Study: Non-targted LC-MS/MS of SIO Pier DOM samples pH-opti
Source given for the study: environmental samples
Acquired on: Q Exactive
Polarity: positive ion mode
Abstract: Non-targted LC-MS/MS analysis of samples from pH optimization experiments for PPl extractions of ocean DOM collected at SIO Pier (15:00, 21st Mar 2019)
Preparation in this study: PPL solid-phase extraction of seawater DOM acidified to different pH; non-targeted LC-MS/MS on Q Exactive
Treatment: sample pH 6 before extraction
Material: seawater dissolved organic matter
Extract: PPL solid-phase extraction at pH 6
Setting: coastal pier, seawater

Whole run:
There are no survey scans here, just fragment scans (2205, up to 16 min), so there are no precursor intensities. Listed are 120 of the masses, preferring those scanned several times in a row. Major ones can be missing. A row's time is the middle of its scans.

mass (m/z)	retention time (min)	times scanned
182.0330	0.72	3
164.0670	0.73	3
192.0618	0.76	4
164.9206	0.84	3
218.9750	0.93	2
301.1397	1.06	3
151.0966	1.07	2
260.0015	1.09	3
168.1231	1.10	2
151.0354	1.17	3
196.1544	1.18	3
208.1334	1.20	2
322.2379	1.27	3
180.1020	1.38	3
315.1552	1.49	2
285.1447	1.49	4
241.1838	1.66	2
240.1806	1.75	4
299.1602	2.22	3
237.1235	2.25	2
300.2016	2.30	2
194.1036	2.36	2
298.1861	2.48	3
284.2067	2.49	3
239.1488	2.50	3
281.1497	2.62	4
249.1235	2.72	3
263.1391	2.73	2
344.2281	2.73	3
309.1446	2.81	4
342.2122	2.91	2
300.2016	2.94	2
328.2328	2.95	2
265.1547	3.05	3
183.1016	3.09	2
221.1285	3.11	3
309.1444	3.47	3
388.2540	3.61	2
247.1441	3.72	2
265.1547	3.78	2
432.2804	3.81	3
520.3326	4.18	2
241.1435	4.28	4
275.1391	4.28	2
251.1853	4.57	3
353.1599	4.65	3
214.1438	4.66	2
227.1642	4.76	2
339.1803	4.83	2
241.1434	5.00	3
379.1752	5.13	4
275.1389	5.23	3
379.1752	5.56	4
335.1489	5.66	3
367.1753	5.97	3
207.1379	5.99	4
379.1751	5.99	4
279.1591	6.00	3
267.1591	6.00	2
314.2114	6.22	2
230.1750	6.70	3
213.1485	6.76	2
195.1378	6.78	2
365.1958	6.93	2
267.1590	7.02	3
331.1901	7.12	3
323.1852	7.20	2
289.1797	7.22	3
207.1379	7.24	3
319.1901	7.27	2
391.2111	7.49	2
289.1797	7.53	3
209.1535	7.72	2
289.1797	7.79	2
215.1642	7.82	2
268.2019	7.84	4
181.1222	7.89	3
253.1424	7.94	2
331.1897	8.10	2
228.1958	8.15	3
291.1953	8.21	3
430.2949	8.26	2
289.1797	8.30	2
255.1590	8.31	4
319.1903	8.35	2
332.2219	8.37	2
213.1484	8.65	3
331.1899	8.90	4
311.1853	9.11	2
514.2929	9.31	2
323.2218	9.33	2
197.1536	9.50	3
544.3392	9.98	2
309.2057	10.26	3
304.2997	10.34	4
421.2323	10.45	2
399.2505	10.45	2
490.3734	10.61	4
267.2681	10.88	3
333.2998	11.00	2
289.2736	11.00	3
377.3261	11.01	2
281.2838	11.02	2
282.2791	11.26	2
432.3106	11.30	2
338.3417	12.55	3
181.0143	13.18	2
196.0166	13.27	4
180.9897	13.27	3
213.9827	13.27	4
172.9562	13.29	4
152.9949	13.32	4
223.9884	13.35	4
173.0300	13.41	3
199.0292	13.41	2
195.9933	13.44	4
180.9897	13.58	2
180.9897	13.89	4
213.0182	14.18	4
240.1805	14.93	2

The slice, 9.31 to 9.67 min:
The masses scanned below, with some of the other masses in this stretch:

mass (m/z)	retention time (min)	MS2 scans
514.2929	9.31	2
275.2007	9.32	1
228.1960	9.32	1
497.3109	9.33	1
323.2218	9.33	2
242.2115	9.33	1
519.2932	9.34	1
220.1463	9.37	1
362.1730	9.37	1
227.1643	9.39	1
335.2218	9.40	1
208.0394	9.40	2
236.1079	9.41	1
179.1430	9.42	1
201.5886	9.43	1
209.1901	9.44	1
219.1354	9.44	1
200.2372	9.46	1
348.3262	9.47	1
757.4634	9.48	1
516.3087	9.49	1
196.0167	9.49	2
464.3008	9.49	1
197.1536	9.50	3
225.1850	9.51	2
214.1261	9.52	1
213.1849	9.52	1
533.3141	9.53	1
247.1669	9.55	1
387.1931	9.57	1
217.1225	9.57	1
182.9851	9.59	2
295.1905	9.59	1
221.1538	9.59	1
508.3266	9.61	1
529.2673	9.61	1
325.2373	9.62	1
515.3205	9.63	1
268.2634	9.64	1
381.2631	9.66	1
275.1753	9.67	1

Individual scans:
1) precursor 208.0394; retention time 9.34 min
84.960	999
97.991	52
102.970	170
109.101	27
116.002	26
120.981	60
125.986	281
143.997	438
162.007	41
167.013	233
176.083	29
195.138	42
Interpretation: Likely calcium adduct ion: CaC7H10N3O2+.

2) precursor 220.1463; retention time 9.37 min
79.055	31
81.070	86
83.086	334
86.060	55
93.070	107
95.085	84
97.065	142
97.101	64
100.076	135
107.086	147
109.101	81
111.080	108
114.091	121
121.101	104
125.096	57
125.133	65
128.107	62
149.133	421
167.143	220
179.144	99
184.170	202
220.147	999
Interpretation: Ion formula probably C11H23ClNO+.
Annotated peaks:
  m/z 79.055 C6H7+
  m/z 81.070 C6H9+
  m/z 83.086 C6H11+
  m/z 86.060 C4H8NO+
  m/z 93.070 C7H9+
  m/z 95.085 C7H11+
  m/z 97.065 C6H9O+
  m/z 97.101 C7H13+
  m/z 100.076 C5H10NO+
  m/z 107.086 C8H11+
  m/z 109.101 C8H13+
  m/z 111.080 C7H11O+
  m/z 114.091 C6H12NO+
  m/z 125.133 C9H17+ (C2H6ClNO lost)
  m/z 128.107 C7H14NO+ (C4H9Cl lost)
  m/z 184.170 C11H22NO+ (HCl lost)
  m/z 220.147 C11H23ClNO+ (precursor)

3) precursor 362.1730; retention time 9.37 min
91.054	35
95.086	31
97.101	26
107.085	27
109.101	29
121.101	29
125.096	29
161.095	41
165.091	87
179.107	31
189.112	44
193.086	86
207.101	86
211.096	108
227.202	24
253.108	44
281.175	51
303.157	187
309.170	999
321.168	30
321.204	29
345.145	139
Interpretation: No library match. Ranked ion formulas (unconfirmed): C16H29NO6P+, score 0.63. If C16H29NO6P+: fragments: 345.145 C16H26O6P+, 207.101 C12H15O3+, 193.086 C11H13O3+, 165.091 C10H13O2+. Neutral losses: NH3 to 345.145.

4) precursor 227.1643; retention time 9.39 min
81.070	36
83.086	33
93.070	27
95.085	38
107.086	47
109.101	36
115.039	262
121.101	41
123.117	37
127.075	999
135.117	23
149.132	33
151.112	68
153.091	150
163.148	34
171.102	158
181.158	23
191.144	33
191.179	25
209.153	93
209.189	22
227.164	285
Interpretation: Composition C13H23O3+; not identified further.
Annotated peaks:
  m/z 107.086 C8H11+
  m/z 115.039 C5H7O3+
  m/z 121.101 C9H13+
  m/z 127.075 C7H11O2+
  m/z 151.112 C10H15O+ (C3H8O2 lost)
  m/z 153.091 C9H13O2+ (C4H10O lost)
  m/z 171.102 C9H15O3+ (C4H8 lost)
  m/z 209.153 C13H21O2+ (H2O lost)
  m/z 227.164 C13H23O3+ (precursor)

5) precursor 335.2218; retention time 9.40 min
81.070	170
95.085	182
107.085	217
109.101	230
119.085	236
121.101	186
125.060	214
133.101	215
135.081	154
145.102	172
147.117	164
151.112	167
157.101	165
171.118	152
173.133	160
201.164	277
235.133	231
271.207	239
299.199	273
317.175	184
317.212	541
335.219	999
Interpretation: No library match. Formula: undetermined. Neutral losses: H2O to 317.212, CH2O2 + H2O to 271.207. Low-mass fragments fit 157.101 C12H13+, 151.112 C10H15O+, 147.117 C11H15+, 133.101 C10H13+, 125.060 C7H9O2+, 121.101 C9H13+, 119.085 C9H11+, 109.101 C8H13+, 107.085 C8H11+, 95.085 C7H11+, 81.070 C6H9+.

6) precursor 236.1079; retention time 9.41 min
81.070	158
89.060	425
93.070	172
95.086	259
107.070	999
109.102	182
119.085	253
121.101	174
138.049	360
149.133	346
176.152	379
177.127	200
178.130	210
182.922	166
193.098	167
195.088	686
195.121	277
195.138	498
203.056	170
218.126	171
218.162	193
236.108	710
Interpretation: Composition C11H19NNaOS+; not identified further. Another ion of the same compound would help confirm this.

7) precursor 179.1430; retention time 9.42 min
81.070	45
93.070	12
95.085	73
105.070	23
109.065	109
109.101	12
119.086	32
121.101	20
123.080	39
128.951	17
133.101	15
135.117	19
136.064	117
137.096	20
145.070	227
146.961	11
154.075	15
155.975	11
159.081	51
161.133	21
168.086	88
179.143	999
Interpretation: Ion C12H19O+, likely [M+H]+ of C12H18O; structure open.

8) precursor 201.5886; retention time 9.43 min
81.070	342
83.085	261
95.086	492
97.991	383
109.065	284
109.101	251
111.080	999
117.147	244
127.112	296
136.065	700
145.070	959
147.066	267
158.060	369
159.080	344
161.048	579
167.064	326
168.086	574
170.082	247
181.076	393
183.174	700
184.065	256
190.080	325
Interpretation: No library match. Formula: undetermined.

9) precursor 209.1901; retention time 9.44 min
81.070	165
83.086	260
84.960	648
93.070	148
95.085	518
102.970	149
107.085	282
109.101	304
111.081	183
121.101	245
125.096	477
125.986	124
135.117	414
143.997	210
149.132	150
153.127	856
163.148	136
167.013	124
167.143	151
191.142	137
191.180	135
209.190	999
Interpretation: Composition C14H25O+; not identified further.
Annotated peaks:
  m/z 81.070 C6H9+
  m/z 83.086 C6H11+
  m/z 93.070 C7H9+
  m/z 95.085 C7H11+
  m/z 107.085 C8H11+
  m/z 109.101 C8H13+
  m/z 111.081 C7H11O+ (C7H14 lost)
  m/z 121.101 C9H13+ (C5H12O lost)
  m/z 125.096 C8H13O+ (C6H12 lost)
  m/z 135.117 C10H15+ (C4H10O lost)
  m/z 149.132 C11H17+ (C3H8O lost)
  m/z 153.127 C10H17O+ (C4H8 lost)
  m/z 163.148 C12H19+ (C2H6O lost)
  m/z 167.143 C11H19O+ (C3H6 lost)
  m/z 191.180 C14H23+ (H2O lost)
  m/z 209.190 C14H25O+ (precursor)

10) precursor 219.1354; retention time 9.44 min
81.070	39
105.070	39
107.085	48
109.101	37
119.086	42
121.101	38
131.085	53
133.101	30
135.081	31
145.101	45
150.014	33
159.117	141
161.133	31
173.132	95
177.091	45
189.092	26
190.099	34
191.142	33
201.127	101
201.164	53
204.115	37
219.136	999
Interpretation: Ion formula probably C12H20NaO2+.
Candidates for C12H20O2 [M+Na]+, with the chance of each:
  Isobornyl acetate, CC(=O)OC1CC2CCC1(C)C2(C)C: 0.24
  fenchyl acetate, CC(=O)OC1C2(C)CCC(C2)C1(C)C: 0.05
  not listed: 0.71
Annotated peaks:
  m/z 81.070 C6H9+
  m/z 105.070 C8H9+
  m/z 107.085 C8H11+
  m/z 109.101 C8H13+
  m/z 119.086 C9H11+
  m/z 121.101 C9H13+ (C3H7NaO2 lost)
  m/z 131.085 C10H11+
  m/z 133.101 C10H13+
  m/z 135.081 C9H11O+
  m/z 145.101 C11H13+
  m/z 159.117 C12H15+
  m/z 161.133 C12H17+
  m/z 219.136 C12H20NaO2+ (precursor)

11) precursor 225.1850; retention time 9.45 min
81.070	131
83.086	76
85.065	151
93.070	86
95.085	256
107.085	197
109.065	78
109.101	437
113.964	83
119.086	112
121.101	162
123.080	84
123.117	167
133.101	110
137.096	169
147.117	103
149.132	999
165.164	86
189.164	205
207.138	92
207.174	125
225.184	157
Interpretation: Composition C14H25O2+; not identified further.
Annotated peaks:
  m/z 81.070 C6H9+
  m/z 83.086 C6H11+
  m/z 85.065 C5H9O+
  m/z 93.070 C7H9+
  m/z 95.085 C7H11+
  m/z 107.085 C8H11+
  m/z 109.065 C7H9O+
  m/z 109.101 C8H13+
  m/z 119.086 C9H11+
  m/z 121.101 C9H13+
  m/z 123.080 C8H11O+
  m/z 123.117 C9H15+
  m/z 137.096 C9H13O+ (C5H12O lost)
  m/z 147.117 C11H15+
  m/z 149.132 C11H17+ (C3H8O2 lost)
  m/z 165.164 C12H21+ (C2H4O2 lost)
  m/z 189.164 C14H21+ (2 H2O lost)
  m/z 207.174 C14H23O+ (H2O lost)
  m/z 225.184 C14H25O2+ (precursor)

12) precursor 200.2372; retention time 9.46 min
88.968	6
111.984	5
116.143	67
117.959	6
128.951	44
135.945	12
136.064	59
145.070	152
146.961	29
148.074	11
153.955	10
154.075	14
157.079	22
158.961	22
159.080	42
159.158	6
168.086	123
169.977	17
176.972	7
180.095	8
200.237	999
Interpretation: Ion formula probably C13H30N+.

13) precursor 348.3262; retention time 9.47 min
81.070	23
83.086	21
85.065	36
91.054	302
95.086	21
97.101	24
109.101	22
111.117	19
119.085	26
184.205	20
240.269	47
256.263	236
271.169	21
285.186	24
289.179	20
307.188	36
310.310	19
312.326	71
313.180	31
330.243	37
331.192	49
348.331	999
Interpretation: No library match. Ranked ion formulas (unconfirmed): C23H42NO+, score 0.62. If right, neutral C23H41NO, [M+H]+. If C23H42NO+: fragments: 310.310 C20H40NO+, 256.263 C16H34NO+, 240.269 C16H34N+, 119.085 C9H11+, 111.117 C8H15+, 109.101 C8H13+, 97.101 C7H13+, 95.086 C7H11+, 91.054 C7H7+, 85.065 C5H9O+, 83.086 C6H11+, 81.070 C6H9+.

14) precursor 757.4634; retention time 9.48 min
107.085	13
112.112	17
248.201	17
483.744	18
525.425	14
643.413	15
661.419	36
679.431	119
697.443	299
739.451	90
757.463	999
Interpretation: Ion C42H65N2O10+, likely [M+H]+ of C42H64N2O10; structure open.
Candidates for C42H64N2O10 [M+H]+, with the chance of each:
  CNCCNCC1(O)C2OC(=O)C=C2C2C(CC3(O)C2(C)CCC2C3(O)CC3CC(C(C)C4CCCC4)CCC4C(O)CCC2(C=O)C34OC(C)=O)C1O (in silico): 0.05
  CNCCNCC1(O)C2OC(=O)C=C2C2C(CC3(OC(C)=O)C2(C)CCC2C3(O)CC3CC(C(C)C4CCCC4)CCC4C(O)CCC2(C=O)C34O)C1O (in silico): 0.03
  CNCCNCC1(O)C2OC(=O)C=C2C2C(CC3(O)C2(C)CCC2C3(O)CC3CC(C(C)C4CCCC4)CCC4C(OC(C)=O)CCC2(C=O)C34O)C1O (in silico): 0.03
  not listed: 0.89
Annotated peaks:
  m/z 107.085 C8H11+
  m/z 112.112 C7H14N+
  m/z 248.201 C16H26NO+
  m/z 525.425 C30H57N2O5+
  m/z 661.419 C40H57N2O6+
  m/z 679.431 C40H59N2O7+ (C2H6O3 lost)
  m/z 697.443 C40H61N2O8+ (C2H4O2 lost)
  m/z 739.451 C42H63N2O9+ (H2O lost)
  m/z 757.463 C42H65N2O10+ (precursor)

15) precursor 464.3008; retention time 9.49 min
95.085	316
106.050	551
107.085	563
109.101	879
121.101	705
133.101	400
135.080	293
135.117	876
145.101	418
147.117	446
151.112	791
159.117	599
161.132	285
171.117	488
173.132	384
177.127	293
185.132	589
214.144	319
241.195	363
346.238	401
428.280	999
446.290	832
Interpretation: Composition C26H42NO6+; not identified further.
Annotated peaks:
  m/z 95.085 C7H11+
  m/z 106.050 C3H8NO3+
  m/z 107.085 C8H11+
  m/z 109.101 C8H13+
  m/z 121.101 C9H13+
  m/z 133.101 C10H13+
  m/z 135.080 C9H11O+
  m/z 135.117 C10H15+
  m/z 145.101 C11H13+
  m/z 147.117 C11H15+
  m/z 151.112 C10H15O+
  m/z 159.117 C12H15+
  m/z 161.132 C12H17+
  m/z 171.117 C13H15+
  m/z 173.132 C13H17+
  m/z 177.127 C12H17O+
  m/z 185.132 C14H17+
  m/z 214.144 C11H20NO3+
  m/z 241.195 C18H25+
  m/z 346.238 C21H32NO3+
  m/z 428.280 C26H38NO4+ (2 H2O lost)
  m/z 446.290 C26H40NO5+ (H2O lost)

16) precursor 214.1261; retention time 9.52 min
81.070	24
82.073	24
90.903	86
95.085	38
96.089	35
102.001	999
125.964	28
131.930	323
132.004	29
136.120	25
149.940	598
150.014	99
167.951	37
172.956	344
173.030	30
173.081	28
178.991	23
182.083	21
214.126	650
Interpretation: [M+H]+ of C11H19NOS, probably Octhilinone, CCCCCCCCn1sccc1=O.

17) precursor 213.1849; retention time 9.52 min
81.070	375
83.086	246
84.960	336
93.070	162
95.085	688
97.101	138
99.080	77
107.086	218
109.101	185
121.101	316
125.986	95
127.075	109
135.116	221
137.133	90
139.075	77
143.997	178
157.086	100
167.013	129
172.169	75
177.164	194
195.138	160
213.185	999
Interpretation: Ion C13H25O2+, likely [M+H]+ of C13H24O2; structure open.
Annotated peaks:
  m/z 81.070 C6H9+
  m/z 83.086 C6H11+
  m/z 93.070 C7H9+
  m/z 95.085 C7H11+
  m/z 97.101 C7H13+
  m/z 99.080 C6H11O+
  m/z 107.086 C8H11+
  m/z 109.101 C8H13+
  m/z 127.075 C7H11O2+ (C6H14 lost)
  m/z 135.116 C10H15+
  m/z 137.133 C10H17+ (C3H8O2 lost)
  m/z 177.164 C13H21+ (2 H2O lost)
  m/z 213.185 C13H25O2+ (precursor)

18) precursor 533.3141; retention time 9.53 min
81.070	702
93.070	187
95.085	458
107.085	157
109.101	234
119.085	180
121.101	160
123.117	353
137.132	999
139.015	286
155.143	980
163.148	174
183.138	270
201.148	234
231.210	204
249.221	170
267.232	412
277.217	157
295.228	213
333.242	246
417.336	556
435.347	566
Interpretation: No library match. Ranked ion formulas (unconfirmed): C29H46N2O5P+, score 0.51. If C29H46N2O5P+: fragments: 277.217 C18H29O2+, 267.232 C17H31O2+, 249.221 C17H29O+, 231.210 C17H27+, 183.138 C11H19O2+, 163.148 C12H19+, 155.143 C10H19O+, 139.015 C3H8O4P+, 137.132 C10H17+, 123.117 C9H15+, 121.101 C9H13+, 119.085 C9H11+, 109.101 C8H13+, 107.085 C8H11+, 95.085 C7H11+, 93.070 C7H9+, 81.070 C6H9+.

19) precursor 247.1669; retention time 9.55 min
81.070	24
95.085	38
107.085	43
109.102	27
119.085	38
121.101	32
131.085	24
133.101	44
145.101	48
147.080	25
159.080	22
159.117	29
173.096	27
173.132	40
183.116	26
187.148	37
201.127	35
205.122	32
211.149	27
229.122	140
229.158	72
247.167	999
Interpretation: Composition C14H24NaO2+; not identified further. Another ion of the same compound would help confirm this.

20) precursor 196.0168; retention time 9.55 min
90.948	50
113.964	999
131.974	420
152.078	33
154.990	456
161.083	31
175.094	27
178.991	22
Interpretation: Reads as inorganic or metal-containing ion.

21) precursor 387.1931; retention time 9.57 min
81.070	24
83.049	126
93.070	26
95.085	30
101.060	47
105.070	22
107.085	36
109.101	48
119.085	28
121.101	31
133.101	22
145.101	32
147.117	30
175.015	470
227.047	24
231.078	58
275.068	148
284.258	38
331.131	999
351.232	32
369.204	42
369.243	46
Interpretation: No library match. Ranked ion formulas (unconfirmed): C19H32O6P+, score 0.27. Neutral losses: C4H8 to 331.131. Low-mass fragments fit 83.049 C5H7O+.

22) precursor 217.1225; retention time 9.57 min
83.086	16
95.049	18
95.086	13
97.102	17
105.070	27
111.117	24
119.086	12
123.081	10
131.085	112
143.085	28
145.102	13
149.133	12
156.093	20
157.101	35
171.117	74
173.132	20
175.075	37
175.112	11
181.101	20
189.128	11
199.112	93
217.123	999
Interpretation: Composition C14H17O2+; not identified further.
Annotated peaks:
  m/z 83.086 C6H11+
  m/z 95.049 C6H7O+
  m/z 95.086 C7H11+
  m/z 97.102 C7H13+
  m/z 105.070 C8H9+
  m/z 119.086 C9H11+ (C5H6O2 lost)
  m/z 123.081 C8H11O+ (C6H6O lost)
  m/z 131.085 C10H11+ (C4H6O2 lost)
  m/z 143.085 C11H11+ (C3H6O2 lost)
  m/z 145.102 C11H13+ (C3H4O2 lost)
  m/z 156.093 C12H12+•
  m/z 157.101 C12H13+ (C2H4O2 lost)
  m/z 171.117 C13H15+ (CH2O2 lost)
  m/z 173.132 C13H17+ (CO2 lost)
  m/z 175.075 C11H11O2+ (C3H6 lost)
  m/z 175.112 C12H15O+ (C2H2O lost)
  m/z 181.101 C14H13+ (2 H2O lost)
  m/z 199.112 C14H15O+ (H2O lost)
  m/z 217.123 C14H17O2+ (precursor)

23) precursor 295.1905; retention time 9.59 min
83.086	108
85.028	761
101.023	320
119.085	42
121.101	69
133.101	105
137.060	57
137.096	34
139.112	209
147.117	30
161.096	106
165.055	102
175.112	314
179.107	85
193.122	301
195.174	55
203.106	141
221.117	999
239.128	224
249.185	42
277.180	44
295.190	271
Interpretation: Ion C17H27O4+, likely [M+H]+ of C17H26O4; structure open.
Annotated peaks:
  m/z 83.086 C6H11+
  m/z 85.028 C4H5O2+
  m/z 101.023 C4H5O3+
  m/z 119.085 C9H11+
  m/z 121.101 C9H13+
  m/z 133.101 C10H13+
  m/z 137.060 C8H9O2+
  m/z 139.112 C9H15O+
  m/z 161.096 C11H13O+
  m/z 165.055 C9H9O3+
  m/z 175.112 C12H15O+
  m/z 179.107 C11H15O2+
  m/z 193.122 C12H17O2+
  m/z 195.174 C13H23O+
  m/z 221.117 C13H17O3+ (C4H10O lost)
  m/z 239.128 C13H19O4+ (C4H8 lost)
  m/z 249.185 C16H25O2+ (CH2O2 lost)
  m/z 277.180 C17H25O3+ (H2O lost)
  m/z 295.190 C17H27O4+ (precursor)

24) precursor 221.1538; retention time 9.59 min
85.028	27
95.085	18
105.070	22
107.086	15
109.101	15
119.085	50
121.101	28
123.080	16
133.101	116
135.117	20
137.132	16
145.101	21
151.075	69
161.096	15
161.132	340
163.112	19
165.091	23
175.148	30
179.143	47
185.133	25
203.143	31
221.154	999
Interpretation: Composition C14H21O2+; not identified further.
Annotated peaks:
  m/z 85.028 C4H5O2+
  m/z 95.085 C7H11+
  m/z 105.070 C8H9+
  m/z 107.086 C8H11+
  m/z 109.101 C8H13+
  m/z 119.085 C9H11+
  m/z 121.101 C9H13+
  m/z 123.080 C8H11O+ (C6H10O lost)
  m/z 133.101 C10H13+ (C4H8O2 lost)
  m/z 135.117 C10H15+ (C4H6O2 lost)
  m/z 137.132 C10H17+ (C4H4O2 lost)
  m/z 145.101 C11H13+ (C3H8O2 lost)
  m/z 151.075 C9H11O2+ (C5H10 lost)
  m/z 161.096 C11H13O+ (C3H8O lost)
  m/z 161.132 C12H17+ (C2H4O2 lost)
  m/z 163.112 C11H15O+ (C3H6O lost)
  m/z 165.091 C10H13O2+ (C4H8 lost)
  m/z 175.148 C13H19+ (CH2O2 lost)
  m/z 179.143 C12H19O+ (C2H2O lost)
  m/z 185.133 C14H17+ (2 H2O lost)
  m/z 203.143 C14H19O+ (H2O lost)
  m/z 221.154 C14H21O2+ (precursor)

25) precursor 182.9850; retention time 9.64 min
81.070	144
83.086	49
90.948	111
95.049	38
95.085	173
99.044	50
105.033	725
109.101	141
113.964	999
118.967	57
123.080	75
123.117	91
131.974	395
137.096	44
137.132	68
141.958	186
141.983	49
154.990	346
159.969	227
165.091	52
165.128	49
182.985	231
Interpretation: Reads as inorganic or metal-containing ion. A better scan would help confirm this.

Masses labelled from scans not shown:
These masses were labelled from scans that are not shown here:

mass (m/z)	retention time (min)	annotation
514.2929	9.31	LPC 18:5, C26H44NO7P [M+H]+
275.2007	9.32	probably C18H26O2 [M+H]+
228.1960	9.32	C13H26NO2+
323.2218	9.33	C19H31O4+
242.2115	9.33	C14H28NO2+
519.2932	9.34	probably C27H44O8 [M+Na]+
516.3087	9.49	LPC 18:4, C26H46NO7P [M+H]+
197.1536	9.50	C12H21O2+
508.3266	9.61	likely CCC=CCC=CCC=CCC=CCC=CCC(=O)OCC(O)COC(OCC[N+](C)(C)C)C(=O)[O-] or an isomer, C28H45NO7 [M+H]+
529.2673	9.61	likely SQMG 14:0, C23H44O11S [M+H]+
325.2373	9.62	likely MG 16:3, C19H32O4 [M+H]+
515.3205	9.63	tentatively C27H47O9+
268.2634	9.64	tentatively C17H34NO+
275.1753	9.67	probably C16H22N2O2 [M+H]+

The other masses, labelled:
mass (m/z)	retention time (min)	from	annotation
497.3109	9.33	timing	probably [M+H]+ of the molecule that gives 519.2932 (C27H44O8)
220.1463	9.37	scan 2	tentatively C11H23ClNO+
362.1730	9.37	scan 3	unassigned
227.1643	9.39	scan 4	C13H23O3+
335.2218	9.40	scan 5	unassigned
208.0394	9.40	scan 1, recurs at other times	probably a calcium adduct ion (perhaps background, or a peak's tail)
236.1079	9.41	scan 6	probably C11H19NNaOS+
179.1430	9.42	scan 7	probably C12H18O [M+H]+
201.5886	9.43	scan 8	unassigned
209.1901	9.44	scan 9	C14H25O+
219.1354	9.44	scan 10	tentatively C12H20NaO2+
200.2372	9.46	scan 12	tentatively C13H30N+
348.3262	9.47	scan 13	unassigned
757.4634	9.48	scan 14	probably C42H64N2O10 [M+H]+
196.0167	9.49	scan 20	probably an inorganic or metal-containing ion
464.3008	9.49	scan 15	C26H42NO6+
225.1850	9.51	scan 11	C14H25O2+
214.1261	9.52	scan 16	likely Octhilinone, C11H19NOS [M+H]+, usually a lab contaminant
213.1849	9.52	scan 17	probably C13H24O2 [M+H]+
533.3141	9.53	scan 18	unassigned
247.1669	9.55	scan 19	probably C14H24NaO2+
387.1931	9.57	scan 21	unassigned
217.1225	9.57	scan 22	C14H17O2+
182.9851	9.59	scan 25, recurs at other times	probably an inorganic or metal-containing ion (perhaps background, or a peak's tail)
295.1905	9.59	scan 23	probably C17H26O4 [M+H]+
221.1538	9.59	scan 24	C14H21O2+
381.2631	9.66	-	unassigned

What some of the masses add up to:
- At 9.34 min, 2 masses probably come from one molecule, C27H44O8: 519.2932 [M+Na]+ and 497.3109 [M+H]+.